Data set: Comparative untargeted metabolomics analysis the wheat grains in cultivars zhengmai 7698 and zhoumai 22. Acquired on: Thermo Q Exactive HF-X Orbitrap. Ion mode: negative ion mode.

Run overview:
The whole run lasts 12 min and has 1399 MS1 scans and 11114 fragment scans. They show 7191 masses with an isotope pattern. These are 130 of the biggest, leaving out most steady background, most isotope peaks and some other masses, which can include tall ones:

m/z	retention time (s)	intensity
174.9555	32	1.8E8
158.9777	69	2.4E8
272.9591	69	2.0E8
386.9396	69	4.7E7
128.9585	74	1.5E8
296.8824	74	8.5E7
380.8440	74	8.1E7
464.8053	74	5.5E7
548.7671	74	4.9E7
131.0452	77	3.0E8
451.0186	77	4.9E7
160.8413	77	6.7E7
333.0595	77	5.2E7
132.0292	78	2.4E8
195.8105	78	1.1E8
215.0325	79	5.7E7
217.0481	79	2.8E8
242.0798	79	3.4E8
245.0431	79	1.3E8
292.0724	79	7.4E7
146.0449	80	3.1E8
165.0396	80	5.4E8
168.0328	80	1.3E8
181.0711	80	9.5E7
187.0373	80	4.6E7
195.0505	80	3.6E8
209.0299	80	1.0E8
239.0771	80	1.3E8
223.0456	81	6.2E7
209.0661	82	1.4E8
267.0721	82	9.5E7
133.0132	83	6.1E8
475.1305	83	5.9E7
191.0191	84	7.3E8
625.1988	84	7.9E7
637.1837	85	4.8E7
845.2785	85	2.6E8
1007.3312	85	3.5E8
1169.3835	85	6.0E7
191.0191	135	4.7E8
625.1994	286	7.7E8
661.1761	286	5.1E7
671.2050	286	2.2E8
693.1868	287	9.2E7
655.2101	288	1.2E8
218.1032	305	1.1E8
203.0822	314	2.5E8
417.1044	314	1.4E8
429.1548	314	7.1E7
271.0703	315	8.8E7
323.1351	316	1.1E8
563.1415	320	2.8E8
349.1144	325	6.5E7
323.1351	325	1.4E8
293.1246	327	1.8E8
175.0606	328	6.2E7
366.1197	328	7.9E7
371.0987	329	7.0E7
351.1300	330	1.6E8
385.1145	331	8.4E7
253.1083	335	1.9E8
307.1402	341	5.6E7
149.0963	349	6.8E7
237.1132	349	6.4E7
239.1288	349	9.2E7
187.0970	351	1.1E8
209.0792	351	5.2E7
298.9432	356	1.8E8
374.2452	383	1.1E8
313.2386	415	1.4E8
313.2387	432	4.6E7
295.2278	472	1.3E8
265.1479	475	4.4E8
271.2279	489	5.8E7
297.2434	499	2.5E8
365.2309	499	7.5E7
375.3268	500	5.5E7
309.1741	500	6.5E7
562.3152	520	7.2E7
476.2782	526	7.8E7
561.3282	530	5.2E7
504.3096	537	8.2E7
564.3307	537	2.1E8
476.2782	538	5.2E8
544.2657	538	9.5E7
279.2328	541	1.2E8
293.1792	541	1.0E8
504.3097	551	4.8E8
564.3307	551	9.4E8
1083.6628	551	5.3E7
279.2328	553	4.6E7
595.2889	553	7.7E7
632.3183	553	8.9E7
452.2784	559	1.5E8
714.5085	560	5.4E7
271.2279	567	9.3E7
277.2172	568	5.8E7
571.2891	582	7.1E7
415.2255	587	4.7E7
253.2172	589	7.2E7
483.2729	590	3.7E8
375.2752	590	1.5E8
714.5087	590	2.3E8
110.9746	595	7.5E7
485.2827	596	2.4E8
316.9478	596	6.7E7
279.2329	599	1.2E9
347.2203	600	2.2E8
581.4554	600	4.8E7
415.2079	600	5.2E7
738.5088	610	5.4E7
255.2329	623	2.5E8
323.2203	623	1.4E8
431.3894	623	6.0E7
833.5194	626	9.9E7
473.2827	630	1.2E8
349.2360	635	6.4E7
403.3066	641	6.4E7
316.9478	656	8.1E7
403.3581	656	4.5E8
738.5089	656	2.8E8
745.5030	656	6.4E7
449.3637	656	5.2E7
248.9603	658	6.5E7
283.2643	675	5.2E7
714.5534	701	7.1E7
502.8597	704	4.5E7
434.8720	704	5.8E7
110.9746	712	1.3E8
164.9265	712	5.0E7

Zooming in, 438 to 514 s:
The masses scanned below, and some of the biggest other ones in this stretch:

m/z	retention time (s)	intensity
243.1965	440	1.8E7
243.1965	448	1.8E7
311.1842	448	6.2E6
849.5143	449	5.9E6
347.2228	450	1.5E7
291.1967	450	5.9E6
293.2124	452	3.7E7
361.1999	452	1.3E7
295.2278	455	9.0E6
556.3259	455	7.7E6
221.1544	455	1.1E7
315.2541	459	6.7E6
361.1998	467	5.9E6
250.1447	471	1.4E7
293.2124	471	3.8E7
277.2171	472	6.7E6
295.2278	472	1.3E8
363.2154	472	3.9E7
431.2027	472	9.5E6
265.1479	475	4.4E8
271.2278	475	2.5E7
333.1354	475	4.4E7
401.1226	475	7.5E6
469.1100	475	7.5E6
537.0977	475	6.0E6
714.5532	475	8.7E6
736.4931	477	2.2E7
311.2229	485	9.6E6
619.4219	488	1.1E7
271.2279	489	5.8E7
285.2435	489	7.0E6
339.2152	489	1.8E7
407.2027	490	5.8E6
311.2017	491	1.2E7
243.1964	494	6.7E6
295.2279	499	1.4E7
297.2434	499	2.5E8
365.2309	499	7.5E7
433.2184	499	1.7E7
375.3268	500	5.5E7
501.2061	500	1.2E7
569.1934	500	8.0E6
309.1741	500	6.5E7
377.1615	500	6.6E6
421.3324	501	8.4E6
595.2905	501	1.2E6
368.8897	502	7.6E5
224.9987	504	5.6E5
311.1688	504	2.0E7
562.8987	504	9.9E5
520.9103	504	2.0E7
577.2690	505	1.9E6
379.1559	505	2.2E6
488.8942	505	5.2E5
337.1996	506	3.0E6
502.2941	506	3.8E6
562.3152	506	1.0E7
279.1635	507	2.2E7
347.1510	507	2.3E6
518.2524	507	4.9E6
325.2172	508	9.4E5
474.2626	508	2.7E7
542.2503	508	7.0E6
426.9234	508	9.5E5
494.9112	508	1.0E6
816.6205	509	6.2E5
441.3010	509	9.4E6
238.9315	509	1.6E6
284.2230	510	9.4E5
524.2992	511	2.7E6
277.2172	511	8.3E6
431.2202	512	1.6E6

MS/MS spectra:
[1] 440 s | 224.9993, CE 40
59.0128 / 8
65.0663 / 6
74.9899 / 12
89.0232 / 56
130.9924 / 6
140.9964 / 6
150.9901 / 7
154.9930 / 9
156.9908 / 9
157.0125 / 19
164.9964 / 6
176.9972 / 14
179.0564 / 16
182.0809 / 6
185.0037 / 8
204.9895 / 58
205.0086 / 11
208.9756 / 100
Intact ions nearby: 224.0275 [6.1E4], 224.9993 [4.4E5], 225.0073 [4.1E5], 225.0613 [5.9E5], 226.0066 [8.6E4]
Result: No confident match or formula. The spectrum may be mixed.

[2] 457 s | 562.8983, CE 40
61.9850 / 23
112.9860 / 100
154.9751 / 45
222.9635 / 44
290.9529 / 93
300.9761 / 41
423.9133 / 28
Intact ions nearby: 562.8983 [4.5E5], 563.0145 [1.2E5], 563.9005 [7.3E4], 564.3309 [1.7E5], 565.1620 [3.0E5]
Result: Likely inorganic or metal-containing ion. Estimated probability 0.80.

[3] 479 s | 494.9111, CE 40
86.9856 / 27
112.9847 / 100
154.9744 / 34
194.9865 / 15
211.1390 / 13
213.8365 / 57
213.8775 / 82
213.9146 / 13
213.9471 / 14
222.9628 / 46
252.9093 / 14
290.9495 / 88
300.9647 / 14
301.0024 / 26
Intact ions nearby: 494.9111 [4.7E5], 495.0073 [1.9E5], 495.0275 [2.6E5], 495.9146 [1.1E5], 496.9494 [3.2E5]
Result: Likely inorganic or metal-containing ion. Estimated probability 0.65.

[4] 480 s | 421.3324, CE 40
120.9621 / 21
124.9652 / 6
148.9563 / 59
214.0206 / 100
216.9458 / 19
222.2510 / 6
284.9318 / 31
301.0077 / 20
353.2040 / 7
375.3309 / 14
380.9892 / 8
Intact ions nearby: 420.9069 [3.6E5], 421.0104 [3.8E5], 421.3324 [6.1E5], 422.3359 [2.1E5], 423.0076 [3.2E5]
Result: Best ion formula, uncertain: C26H45O4-. Much of the strong signal is not assigned to this ion. The spectrum may be mixed.

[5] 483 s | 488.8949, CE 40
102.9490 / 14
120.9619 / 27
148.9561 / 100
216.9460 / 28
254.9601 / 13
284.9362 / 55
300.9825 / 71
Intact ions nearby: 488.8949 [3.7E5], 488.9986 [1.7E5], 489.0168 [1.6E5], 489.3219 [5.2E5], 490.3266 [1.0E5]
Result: Likely inorganic or metal-containing ion. Estimated probability 0.65. The spectrum may be mixed.

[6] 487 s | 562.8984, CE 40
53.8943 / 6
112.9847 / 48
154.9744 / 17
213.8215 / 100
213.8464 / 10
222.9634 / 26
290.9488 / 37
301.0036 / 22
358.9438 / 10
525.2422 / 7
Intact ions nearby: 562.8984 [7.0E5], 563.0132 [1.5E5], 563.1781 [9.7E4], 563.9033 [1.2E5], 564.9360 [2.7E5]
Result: Likely inorganic or metal-containing ion. Estimated probability 0.80.

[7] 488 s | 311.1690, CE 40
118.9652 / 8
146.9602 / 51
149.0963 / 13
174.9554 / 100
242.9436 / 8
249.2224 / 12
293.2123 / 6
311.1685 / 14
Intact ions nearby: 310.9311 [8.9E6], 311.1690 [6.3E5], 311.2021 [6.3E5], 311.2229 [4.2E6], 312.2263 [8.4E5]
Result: Best ion formula, uncertain: C17H27O3S-. Much of the strong signal is not assigned to this ion. The spectrum may be mixed.

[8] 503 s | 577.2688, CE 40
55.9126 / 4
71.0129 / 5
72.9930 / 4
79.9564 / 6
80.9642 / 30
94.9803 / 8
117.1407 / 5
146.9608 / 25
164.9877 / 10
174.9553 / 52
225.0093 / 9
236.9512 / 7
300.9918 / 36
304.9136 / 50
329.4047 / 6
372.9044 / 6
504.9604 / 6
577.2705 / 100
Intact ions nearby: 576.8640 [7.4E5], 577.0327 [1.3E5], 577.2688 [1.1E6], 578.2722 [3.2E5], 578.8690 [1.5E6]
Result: No confident match or formula.

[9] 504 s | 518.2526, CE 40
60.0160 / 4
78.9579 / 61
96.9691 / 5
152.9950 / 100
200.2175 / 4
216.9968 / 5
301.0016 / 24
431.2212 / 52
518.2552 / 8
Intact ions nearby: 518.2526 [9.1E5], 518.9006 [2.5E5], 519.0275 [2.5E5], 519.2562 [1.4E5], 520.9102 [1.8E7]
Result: [M-H]- of LPS 18:3, C24H42NO9P. Estimated probability 0.91.
Annotated peaks:
- m/z 78.9579 O3P-
- m/z 96.9691 H2O4P-
- m/z 152.9950 C3H6O5P-

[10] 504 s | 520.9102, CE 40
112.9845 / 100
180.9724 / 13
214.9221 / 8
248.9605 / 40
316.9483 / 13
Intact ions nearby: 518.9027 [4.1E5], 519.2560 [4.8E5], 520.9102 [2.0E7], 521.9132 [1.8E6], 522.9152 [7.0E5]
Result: Likely inorganic or metal-containing ion. Estimated probability 0.80.

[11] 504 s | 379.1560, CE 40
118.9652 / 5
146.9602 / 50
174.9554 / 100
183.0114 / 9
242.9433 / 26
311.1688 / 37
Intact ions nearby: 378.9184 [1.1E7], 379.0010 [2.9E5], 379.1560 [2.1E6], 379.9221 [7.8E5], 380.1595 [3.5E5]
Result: The ion is C18H28NaO5S-. Another ion of the same compound would help confirm this. Much of the strong signal is not assigned to this ion. The spectrum may be mixed.

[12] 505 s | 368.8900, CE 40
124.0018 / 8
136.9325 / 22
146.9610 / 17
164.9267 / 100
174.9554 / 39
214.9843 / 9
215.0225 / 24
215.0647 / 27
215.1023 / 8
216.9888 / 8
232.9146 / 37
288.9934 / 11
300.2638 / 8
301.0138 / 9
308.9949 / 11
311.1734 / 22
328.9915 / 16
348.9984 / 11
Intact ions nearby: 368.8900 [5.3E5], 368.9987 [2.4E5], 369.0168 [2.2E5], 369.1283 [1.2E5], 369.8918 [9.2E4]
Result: Likely inorganic or metal-containing ion. Estimated probability 0.80. The spectrum may be mixed.

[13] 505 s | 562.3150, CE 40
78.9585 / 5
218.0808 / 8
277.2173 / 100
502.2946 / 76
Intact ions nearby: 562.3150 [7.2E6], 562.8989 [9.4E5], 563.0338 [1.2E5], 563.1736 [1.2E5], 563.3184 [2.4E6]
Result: Best ion formula, uncertain: C27H49NO9P-. This scan alone may not settle the call.

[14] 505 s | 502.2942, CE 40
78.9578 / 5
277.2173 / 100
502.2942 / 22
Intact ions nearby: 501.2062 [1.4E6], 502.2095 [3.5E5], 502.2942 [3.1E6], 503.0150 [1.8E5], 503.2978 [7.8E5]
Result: Best ion formula, uncertain: C25H45NO7P-. Another ion of the same compound would help confirm this.

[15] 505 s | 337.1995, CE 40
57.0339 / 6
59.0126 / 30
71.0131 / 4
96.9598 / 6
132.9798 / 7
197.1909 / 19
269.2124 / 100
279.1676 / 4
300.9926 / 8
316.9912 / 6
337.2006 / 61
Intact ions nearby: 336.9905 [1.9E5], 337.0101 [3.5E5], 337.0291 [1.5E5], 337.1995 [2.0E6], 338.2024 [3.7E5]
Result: Unassigned.

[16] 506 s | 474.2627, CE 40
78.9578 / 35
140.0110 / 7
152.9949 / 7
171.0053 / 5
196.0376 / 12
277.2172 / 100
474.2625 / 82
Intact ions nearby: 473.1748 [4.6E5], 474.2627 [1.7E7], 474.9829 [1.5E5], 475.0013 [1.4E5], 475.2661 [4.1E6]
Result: [M-H]- of LPE 18:3, C23H42NO7P (rule-based lipid annotation).
Annotated peaks:
- m/z 78.9578 O3P-
- m/z 140.0110 C2H7NO4P-
- m/z 152.9949 C3H6O5P-
- m/z 171.0053 C3H8O6P-
- m/z 196.0376 C5H11NO5P-
- m/z 474.2625 precursor

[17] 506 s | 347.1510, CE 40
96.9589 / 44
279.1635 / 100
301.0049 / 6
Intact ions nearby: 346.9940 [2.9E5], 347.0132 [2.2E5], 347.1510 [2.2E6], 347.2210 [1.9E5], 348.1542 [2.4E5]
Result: Best ion formula, uncertain: C14H28NaO6S-. Another ion of the same compound would help confirm this.

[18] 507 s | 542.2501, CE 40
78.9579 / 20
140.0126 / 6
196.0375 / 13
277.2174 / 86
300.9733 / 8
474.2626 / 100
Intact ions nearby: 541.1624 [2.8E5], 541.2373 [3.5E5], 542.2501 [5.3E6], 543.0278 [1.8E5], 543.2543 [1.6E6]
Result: Elutes with scan 16, and together they fit one molecule, C23H42NO7P, as [M-H]- there and [M-H+HCOONa]- here. That would make the ion C24H42NNaO9P-.

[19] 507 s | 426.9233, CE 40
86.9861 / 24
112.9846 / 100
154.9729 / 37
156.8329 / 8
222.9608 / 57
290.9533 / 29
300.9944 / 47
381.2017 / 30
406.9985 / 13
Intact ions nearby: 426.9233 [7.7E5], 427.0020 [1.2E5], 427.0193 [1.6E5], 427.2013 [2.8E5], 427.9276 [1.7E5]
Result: Likely inorganic or metal-containing ion. Estimated probability 0.80.

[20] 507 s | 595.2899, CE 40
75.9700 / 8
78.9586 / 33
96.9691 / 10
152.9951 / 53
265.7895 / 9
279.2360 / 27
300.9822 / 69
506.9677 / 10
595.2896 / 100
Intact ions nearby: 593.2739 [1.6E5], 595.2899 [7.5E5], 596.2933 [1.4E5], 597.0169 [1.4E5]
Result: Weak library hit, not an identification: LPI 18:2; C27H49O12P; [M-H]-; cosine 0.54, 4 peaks.

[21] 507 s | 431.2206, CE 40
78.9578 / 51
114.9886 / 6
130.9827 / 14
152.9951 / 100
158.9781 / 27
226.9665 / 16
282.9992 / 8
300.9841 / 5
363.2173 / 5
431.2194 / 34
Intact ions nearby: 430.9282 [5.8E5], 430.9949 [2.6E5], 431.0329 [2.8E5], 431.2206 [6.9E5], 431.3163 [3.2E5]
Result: A weak lead: LPA 18:3, C21H37O7P, [M-H]-. Estimated probability 0.57. The spectrum may be mixed.
Annotated peaks:
- m/z 78.9578 O3P-
- m/z 152.9951 C3H6O5P-
- m/z 431.2194 precursor

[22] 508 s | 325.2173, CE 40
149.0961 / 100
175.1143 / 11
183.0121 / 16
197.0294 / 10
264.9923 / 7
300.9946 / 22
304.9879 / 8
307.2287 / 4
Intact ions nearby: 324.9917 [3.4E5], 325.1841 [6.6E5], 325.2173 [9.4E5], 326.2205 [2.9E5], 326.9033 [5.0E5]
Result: Tentative formulas, best first: C22H29O2-, score 0.26. The spectrum may be mixed.

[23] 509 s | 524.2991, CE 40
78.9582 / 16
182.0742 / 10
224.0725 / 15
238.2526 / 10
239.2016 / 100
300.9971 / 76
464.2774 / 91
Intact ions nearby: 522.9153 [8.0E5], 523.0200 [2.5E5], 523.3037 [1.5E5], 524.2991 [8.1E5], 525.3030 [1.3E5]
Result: Lipid: LPC 15:1 (C23H46NO7P, [M+HCOO]-). The chain is known only by its carbons and double bonds.
Annotated peaks:
- m/z 78.9582 O3P-
- m/z 238.2526 C16H32N-

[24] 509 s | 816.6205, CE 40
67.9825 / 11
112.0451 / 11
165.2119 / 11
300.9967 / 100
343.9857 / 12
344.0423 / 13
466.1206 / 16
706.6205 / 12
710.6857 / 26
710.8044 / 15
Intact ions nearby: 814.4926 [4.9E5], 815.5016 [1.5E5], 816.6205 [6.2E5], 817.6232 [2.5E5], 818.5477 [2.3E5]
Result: Best ion formula, uncertain: C45H86NO11-.

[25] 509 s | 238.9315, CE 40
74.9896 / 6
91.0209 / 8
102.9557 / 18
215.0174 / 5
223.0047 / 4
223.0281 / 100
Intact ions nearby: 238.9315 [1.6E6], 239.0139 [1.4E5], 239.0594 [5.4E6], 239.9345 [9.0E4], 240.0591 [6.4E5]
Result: Likely salt cluster ion: C3H3O6ClNa3-. This scan alone may not settle the call. Estimated probability 0.92. The spectrum may be mixed.

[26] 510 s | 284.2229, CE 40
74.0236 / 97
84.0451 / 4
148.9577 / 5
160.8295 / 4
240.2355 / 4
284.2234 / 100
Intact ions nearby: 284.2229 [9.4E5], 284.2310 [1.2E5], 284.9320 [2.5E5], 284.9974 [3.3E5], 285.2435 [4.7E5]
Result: Tentative formulas, best first: C16H30NO3-, score 0.80. If right, neutral C16H31NO3, [M-H]-. Assuming C16H30NO3-: fragment formulas: 84.0451 C4H6NO-, 74.0236 C2H4NO2-.

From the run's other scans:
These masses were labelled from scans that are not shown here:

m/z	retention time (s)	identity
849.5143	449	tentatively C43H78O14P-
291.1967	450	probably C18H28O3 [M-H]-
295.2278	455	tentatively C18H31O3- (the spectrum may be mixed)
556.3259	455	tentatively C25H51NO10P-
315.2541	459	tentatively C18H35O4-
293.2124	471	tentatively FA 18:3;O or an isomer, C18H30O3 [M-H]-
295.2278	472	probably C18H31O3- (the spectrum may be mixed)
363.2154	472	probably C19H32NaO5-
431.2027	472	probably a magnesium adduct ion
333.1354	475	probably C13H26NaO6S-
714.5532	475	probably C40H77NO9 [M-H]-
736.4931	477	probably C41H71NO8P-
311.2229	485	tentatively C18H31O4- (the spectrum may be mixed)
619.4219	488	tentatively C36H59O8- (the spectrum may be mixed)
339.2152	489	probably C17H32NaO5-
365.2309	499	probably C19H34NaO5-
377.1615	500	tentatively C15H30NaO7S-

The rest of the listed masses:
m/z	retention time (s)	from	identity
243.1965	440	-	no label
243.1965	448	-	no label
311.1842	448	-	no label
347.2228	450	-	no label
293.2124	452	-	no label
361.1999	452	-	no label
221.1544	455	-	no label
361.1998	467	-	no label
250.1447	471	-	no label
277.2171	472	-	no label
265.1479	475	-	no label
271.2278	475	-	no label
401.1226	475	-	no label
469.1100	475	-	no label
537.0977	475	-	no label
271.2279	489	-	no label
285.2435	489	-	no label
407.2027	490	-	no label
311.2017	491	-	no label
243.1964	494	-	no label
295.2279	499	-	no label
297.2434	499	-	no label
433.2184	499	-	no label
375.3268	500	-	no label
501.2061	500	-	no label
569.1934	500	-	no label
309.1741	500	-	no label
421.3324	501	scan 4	tentatively C26H45O4- (the spectrum may be mixed)
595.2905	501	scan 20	no label
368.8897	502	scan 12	probably an inorganic or metal-containing ion
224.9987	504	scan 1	no label
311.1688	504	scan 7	tentatively C17H27O3S- (the spectrum may be mixed)
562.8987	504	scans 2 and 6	probably an inorganic or metal-containing ion
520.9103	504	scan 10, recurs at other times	probably an inorganic or metal-containing ion (perhaps background, or a peak's tail)
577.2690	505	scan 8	no label
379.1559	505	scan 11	probably C18H28NaO5S- (the spectrum may be mixed)
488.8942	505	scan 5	probably an inorganic or metal-containing ion
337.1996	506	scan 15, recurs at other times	no label (perhaps background, or a peak's tail)
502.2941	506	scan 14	tentatively C25H45NO7P-
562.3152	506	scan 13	tentatively C27H49NO9P-
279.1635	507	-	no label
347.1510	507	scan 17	tentatively C14H28NaO6S-
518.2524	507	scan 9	LPS 18:3, C24H42NO9P [M-H]-
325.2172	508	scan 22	no label
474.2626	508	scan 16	LPE 18:3, C23H42NO7P [M-H]-
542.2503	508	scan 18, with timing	probably [M-H+HCOONa]- of the molecule that gives 474.2626 (LPE 18:3)
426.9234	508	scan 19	probably an inorganic or metal-containing ion
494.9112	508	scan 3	probably an inorganic or metal-containing ion
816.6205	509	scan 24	tentatively C45H86NO11-
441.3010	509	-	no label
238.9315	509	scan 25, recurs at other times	probably a salt cluster ion (perhaps background, or a peak's tail)
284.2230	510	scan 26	no label
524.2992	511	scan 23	LPC 15:1, C23H46NO7P [M+HCOO]-
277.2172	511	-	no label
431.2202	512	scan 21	tentatively LPA 18:3, C21H37O7P [M-H]- (the spectrum may be mixed)

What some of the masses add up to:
- At 508 s, 2 masses probably come from one molecule, LPE 18:3 (C23H42NO7P): 474.2626 [M-H]- and 542.2503 [M-H+HCOONa]-.